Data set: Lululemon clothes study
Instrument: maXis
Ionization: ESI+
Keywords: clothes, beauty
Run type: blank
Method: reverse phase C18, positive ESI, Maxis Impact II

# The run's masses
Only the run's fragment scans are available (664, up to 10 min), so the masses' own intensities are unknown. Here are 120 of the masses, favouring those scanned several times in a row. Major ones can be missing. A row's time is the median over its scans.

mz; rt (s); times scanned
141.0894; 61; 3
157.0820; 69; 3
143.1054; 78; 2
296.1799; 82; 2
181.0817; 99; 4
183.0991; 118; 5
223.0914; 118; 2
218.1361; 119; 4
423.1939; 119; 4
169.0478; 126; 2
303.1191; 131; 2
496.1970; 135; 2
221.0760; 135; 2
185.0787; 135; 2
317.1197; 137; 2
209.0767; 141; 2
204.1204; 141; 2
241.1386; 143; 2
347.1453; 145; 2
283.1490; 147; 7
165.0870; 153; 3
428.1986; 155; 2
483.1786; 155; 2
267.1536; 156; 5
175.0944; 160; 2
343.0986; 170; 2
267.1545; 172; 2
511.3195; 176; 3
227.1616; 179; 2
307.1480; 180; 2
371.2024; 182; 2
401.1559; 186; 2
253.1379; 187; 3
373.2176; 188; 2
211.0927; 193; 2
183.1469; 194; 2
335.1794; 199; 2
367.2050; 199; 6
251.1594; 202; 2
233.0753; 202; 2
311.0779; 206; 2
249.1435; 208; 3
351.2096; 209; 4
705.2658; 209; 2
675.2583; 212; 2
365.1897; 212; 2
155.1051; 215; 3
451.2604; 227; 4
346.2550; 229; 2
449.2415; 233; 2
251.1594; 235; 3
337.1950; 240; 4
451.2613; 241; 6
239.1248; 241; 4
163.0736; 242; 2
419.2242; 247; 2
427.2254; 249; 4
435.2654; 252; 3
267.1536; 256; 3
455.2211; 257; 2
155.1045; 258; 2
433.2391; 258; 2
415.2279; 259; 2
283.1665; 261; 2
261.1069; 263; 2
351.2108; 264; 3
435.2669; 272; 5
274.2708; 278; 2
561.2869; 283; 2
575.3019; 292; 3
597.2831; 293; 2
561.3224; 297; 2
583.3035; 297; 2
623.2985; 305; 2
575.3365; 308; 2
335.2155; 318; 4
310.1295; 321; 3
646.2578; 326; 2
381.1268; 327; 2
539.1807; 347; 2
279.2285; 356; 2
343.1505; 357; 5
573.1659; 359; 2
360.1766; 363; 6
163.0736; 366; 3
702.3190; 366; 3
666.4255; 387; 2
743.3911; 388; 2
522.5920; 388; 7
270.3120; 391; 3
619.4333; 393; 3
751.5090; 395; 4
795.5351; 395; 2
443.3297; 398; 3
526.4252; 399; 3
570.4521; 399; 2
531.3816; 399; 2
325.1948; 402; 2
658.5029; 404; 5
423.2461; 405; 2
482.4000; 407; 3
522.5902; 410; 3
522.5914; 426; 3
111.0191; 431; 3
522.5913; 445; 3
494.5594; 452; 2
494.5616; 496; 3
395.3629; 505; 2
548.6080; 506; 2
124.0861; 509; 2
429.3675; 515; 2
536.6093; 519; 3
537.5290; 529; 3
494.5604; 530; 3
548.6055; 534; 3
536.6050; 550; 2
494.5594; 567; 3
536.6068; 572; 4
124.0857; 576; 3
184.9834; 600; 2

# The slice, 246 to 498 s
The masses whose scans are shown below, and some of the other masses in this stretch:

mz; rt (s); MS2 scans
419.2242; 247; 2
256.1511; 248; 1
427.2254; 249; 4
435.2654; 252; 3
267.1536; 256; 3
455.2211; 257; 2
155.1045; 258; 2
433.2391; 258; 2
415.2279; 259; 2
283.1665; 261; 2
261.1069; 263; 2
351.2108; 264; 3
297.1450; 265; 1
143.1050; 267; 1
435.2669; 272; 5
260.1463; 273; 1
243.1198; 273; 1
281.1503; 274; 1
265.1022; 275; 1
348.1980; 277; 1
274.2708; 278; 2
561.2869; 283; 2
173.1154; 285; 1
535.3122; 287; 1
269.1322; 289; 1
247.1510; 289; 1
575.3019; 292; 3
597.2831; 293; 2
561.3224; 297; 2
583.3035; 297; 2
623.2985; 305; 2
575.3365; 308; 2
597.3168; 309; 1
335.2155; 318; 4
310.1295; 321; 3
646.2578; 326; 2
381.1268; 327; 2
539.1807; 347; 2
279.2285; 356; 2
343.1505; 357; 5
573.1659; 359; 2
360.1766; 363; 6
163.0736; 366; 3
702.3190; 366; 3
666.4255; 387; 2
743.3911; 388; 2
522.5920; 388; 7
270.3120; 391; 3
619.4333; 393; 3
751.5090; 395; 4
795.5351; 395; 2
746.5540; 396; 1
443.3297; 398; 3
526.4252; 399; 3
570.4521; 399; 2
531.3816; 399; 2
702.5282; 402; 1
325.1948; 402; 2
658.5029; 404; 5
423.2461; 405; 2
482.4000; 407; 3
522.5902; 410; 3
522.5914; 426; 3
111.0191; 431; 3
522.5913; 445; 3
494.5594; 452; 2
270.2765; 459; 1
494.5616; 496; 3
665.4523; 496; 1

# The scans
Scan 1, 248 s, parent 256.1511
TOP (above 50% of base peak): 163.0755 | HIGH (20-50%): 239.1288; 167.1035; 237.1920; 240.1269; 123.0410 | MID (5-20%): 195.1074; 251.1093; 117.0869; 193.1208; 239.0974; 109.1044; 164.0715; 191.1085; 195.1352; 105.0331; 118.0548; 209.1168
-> Tentative composition C13H22NO4+. This scan alone may not settle the call. Much of the strong signal is not assigned to this ion.

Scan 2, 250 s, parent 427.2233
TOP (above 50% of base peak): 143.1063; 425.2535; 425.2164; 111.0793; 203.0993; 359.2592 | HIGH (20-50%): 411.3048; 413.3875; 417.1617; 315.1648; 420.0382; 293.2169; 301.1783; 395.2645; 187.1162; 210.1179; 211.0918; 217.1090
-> Tentative composition C21H34F2NaO5+. Another ion of the same compound would help confirm this.

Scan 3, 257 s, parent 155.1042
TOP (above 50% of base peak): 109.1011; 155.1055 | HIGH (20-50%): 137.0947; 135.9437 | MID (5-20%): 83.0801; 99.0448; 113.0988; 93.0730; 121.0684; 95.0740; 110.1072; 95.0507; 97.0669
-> Tentative composition C7H16NaO2+. This scan alone may not settle the call.

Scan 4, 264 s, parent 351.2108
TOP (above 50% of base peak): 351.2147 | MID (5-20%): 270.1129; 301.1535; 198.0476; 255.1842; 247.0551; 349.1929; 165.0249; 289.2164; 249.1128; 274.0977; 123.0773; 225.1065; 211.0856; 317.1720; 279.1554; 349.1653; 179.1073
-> Tentative composition C18H32NaO5+. Another ion of the same compound would help confirm this.

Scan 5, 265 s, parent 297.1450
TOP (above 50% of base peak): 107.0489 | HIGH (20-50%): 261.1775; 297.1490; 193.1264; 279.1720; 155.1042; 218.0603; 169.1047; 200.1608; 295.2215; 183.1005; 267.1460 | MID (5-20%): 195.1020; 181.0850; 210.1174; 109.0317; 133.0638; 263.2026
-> Tentative composition C19H21O3+. This scan alone may not settle the call. Much of the strong signal is not assigned to this ion.

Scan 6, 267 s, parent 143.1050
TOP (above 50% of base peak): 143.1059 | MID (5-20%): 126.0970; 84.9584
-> Tentative composition C8H15O2+. This scan alone may not settle the call.

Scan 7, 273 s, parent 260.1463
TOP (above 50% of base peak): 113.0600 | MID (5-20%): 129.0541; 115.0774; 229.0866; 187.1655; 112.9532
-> Tentative composition C12H22NO5+. This scan alone may not settle the call.
Peaks:
- 129.0541 = C6H9O3+ (C6H13NO2 lost)
- 113.0600 = C6H9O2+ (C6H13NO3 lost)

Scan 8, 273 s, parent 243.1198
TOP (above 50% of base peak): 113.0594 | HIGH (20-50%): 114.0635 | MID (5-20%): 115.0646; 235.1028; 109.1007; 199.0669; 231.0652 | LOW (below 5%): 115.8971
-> Tentative composition C12H19O5+. Another ion of the same compound would help confirm this.
Peaks:
- 113.0594 = C6H9O2+ (C6H10O3 lost)
- 109.1007 = C8H13+ (C4H6O5 lost)

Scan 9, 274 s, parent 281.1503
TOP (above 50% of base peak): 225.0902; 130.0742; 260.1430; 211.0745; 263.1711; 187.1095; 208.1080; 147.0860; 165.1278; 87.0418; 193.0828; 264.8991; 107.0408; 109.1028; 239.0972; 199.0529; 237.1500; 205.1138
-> Tentative composition C19H21O2+. This scan alone may not settle the call. Much of the strong signal is not assigned to this ion.

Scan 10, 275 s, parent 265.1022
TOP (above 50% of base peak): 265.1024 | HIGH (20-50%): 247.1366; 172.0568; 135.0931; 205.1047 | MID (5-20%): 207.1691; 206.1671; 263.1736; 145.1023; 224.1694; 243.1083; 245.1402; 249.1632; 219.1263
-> Tentative composition C12H18NaO5+. Another ion of the same compound would help confirm this.

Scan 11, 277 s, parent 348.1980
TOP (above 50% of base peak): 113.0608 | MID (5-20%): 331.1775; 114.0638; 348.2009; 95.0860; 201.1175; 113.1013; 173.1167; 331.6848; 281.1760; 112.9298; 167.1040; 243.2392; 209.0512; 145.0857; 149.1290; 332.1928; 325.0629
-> C16H30NO7+; most likely C16H26O7 as [M+NH4]+. No structure assigned. This scan alone may not settle the call.
Structure candidates for C16H26O7 [M+NH4]+, most likely first:
- 37% Tetraethylene glycol dimethacrylate, C=C(C)C(=O)OCCOCCOCCOCCOC(=O)C(=C)C
- 63% other
Peaks:
- 348.2009 = precursor
- 331.1775 = C16H27O7+ (NH3 lost)
- 173.1167 = C9H17O3+ (C7H13NO4 lost)
- 145.0857 = C7H13O3+
- 113.0608 = C6H9O2+
- 95.0860 = C7H11+

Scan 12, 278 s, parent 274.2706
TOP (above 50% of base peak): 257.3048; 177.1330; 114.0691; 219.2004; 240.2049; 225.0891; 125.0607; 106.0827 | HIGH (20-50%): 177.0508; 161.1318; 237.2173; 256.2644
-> Tentative composition C16H36NO2+. This scan alone may not settle the call.

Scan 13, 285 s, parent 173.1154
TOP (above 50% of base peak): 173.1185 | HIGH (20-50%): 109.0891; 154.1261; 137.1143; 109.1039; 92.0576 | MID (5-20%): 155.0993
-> Tentative composition C9H17O3+. This scan alone may not settle the call.

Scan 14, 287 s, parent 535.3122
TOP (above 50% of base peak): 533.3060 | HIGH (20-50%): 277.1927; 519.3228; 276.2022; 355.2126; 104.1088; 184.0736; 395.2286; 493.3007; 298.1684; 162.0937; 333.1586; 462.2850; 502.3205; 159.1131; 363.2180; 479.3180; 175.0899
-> Losses from the precursor: C2H2O to 493.3007. Small ions: 104.1088 C5H14NO+. Commonly read as 104.1088 (choline), though other structures fit. No confident formula. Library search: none.

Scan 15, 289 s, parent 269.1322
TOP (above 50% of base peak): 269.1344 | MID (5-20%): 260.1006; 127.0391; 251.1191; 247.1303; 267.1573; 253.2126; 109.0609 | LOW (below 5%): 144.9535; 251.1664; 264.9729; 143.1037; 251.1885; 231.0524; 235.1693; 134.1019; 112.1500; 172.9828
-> Composition C12H22NaO5+; not identified further. Another ion of the same compound would help confirm this.

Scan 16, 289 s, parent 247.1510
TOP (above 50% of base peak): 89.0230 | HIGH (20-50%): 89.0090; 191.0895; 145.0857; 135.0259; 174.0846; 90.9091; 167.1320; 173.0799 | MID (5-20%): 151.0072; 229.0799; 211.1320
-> C12H23O5+; most likely C12H22O5 as [M+H]+. No structure assigned. This scan alone may not settle the call.
Structure candidates for C12H22O5 [M+H]+, most likely first:
- 15% dibutyl (s)-malate, CCCCOC(=O)CC(O)C(=O)OCCCC
- 5% butyl 2-(2-butoxy-2-oxoethoxy)acetate, CCCCOC(=O)COCC(=O)OCCCC
- 80% other
Peaks:
- 211.1320 = C12H19O3+ (2 H2O lost)
- 191.0895 = C8H15O5+ (C4H8 lost)
- 173.0799 = C8H13O4+ (C4H10O lost)
- 145.0857 = C7H13O3+ (C5H10O2 lost)
- 89.0230 = C3H5O3+ (C9H18O2 lost)

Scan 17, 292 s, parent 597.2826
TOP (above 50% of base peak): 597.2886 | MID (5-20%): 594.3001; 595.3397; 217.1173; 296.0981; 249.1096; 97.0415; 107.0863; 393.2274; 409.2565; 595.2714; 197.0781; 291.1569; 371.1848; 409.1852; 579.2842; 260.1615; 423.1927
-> Tentative composition C28H46NaO12+. Another ion of the same compound would help confirm this.
Peaks:
- 597.2886 = precursor
- 579.2842 = C28H44NaO11+ (H2O lost)
- 371.1848 = C20H28NaO5+
- 197.0781 = C8H14NaO4+
- 107.0863 = C8H11+

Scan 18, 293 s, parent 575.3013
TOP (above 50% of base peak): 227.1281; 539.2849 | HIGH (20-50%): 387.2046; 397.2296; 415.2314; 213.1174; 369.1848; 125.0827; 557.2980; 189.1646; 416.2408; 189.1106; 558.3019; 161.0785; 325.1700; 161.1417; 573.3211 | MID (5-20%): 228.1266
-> Tentative composition C28H47O12+. This scan alone may not settle the call.

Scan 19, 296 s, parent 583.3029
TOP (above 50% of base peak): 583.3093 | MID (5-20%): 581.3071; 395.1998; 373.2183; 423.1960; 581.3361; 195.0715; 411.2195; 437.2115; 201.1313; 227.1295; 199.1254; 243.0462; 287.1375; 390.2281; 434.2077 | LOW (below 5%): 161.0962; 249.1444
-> Tentative composition C28H48NaO11+. Another ion of the same compound would help confirm this.
Peaks:
- 437.2115 = C21H34NaO8+ (C7H14O3 lost)
- 423.1960 = C20H32NaO8+ (C8H16O3 lost)
- 395.1998 = C19H32NaO7+ (C9H16O4 lost)
- 249.1444 = C13H22NaO3+
- 227.1295 = C12H19O4+
- 161.0962 = C11H13O+

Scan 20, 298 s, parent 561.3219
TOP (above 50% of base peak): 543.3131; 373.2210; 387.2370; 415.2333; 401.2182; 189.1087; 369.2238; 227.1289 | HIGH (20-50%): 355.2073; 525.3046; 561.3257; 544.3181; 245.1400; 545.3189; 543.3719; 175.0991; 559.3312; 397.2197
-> Tentative composition C28H49O11+.
Peaks:
- 561.3257 = precursor
- 543.3131 = C28H47O10+ (H2O lost)
- 525.3046 = C28H45O9+ (2 H2O lost)
- 415.2333 = C21H35O8+ (C7H14O3 lost)
- 401.2182 = C20H33O8+ (C8H16O3 lost)
- 397.2197 = C21H33O7+ (C7H16O4 lost)
- 387.2370 = C20H35O7+ (C8H14O4 lost)
- 373.2210 = C19H33O7+ (C9H16O4 lost)
- 369.2238 = C20H33O6+ (C8H16O5 lost)
- 245.1400 = C12H21O5+
- 227.1289 = C12H19O4+

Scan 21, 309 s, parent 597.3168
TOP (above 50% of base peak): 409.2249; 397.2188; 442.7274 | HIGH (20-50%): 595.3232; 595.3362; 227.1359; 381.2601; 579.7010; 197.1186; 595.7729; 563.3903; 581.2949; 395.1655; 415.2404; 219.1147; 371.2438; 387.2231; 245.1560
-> Tentative composition C29H50NaO11+. Another ion of the same compound would help confirm this.

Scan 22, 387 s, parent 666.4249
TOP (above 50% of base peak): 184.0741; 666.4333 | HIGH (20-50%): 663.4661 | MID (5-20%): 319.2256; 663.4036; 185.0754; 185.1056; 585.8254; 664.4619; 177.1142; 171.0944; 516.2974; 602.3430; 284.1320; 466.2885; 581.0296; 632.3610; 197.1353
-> Tentatively the lipid PC 25:1;O2 (C33H64NO10P, [M+H]+). This scan alone may not settle the call.
Peaks:
- 666.4333 = precursor
- 516.2974 = C22H47NO10P+ (C11H18 lost)
- 466.2885 = C22H45NO7P+
- 319.2256 = C20H31O3+

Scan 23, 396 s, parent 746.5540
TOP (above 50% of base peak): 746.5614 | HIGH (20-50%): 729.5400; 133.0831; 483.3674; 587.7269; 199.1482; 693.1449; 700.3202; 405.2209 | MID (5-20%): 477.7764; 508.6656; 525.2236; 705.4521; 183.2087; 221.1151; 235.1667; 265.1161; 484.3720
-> Tentative composition C37H80NO13+. This scan alone may not settle the call. Much of the strong signal is not assigned to this ion.

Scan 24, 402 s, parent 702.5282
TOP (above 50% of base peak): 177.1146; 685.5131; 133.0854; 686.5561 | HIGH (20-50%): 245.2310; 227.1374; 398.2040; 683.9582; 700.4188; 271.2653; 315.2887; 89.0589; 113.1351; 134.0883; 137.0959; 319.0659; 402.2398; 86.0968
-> Tentative composition C35H76NO12+. This scan alone may not settle the call.

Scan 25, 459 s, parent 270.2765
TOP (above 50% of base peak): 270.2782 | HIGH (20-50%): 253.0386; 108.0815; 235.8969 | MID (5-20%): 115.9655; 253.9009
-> Tentative composition C17H36NO+. This scan alone may not settle the call.

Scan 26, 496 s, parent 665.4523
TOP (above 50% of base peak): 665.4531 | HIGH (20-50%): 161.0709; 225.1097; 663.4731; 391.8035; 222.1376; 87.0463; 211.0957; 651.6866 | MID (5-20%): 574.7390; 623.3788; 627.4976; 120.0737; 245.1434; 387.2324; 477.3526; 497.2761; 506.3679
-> Tentative composition C36H66NaO9+. Another ion of the same compound would help confirm this. Much of the strong signal is not assigned to this ion.

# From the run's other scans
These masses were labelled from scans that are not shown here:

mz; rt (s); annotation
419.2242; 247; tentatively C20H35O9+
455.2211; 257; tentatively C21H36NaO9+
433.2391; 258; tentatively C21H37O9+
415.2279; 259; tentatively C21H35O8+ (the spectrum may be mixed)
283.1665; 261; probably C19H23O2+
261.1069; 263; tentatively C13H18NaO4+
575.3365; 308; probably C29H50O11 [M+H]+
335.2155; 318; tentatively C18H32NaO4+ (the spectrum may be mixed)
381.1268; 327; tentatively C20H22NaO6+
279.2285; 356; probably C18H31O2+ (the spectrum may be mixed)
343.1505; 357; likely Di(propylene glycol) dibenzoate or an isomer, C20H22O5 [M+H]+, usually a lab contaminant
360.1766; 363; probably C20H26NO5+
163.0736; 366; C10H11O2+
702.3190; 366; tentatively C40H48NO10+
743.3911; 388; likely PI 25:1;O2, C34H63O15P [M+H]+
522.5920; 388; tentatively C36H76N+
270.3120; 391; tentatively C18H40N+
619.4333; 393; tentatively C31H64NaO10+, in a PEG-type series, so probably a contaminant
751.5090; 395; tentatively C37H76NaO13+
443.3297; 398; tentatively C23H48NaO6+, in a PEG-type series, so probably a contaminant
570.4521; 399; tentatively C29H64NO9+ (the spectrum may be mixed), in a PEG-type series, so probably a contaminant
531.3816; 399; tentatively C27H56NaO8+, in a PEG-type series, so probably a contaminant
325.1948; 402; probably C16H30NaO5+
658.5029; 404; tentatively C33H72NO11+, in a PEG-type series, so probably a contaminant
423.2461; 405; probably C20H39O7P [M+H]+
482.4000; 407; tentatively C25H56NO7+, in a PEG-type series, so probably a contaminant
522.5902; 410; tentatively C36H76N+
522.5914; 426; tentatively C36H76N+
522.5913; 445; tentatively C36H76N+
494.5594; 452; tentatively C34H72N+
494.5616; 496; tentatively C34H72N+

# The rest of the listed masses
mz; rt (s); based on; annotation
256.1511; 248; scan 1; tentatively C13H22NO4+ (the spectrum may be mixed)
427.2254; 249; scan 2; tentatively C21H34F2NaO5+
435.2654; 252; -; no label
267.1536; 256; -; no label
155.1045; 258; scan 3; tentatively C7H16NaO2+
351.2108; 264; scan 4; tentatively C18H32NaO5+
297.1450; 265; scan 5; tentatively C19H21O3+ (the spectrum may be mixed)
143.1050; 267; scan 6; tentatively C8H15O2+
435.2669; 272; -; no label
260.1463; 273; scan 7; tentatively C12H22NO5+
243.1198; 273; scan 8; tentatively C12H19O5+
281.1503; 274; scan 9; tentatively C19H21O2+ (the spectrum may be mixed)
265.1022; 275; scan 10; tentatively C12H18NaO5+
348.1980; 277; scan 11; probably C16H26O7 [M+NH4]+
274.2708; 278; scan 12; tentatively C16H36NO2+
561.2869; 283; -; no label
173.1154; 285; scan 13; tentatively C9H17O3+
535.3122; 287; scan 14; no label
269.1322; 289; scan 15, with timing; probably [M+Na]+ of the molecule that gives 247.1510 (C12H22O5)
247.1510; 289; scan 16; probably C12H22O5 [M+H]+
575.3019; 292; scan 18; tentatively C28H47O12+
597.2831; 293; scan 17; tentatively C28H46NaO12+
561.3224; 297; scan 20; tentatively C28H49O11+
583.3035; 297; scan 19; tentatively C28H48NaO11+
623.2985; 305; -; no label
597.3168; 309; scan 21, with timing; probably [M+Na]+ of the molecule that gives 575.3365 (C29H50O11)
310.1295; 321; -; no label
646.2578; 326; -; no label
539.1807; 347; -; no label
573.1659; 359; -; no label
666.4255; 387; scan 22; tentatively PC 25:1;O2, C33H64NO10P [M+H]+
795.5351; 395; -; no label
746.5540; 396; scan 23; tentatively C37H80NO13+ (the spectrum may be mixed), in a PEG-type series, so probably a contaminant
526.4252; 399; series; probably an ethoxylated polymer, in a series 44.026 Da apart in neutral mass
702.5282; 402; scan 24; tentatively C35H76NO12+, in a PEG-type series, so probably a contaminant
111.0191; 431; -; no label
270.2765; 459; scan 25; tentatively C17H36NO+
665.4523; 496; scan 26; tentatively C36H66NaO9+ (the spectrum may be mixed)

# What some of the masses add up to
- At 289 s, 2 masses probably come from one molecule, C12H22O5: 247.1510 [M+H]+ and 269.1322 [M+Na]+.
- At 308 s, 2 masses probably come from one molecule, C29H50O11: 575.3365 [M+H]+ and 597.3168 [M+Na]+.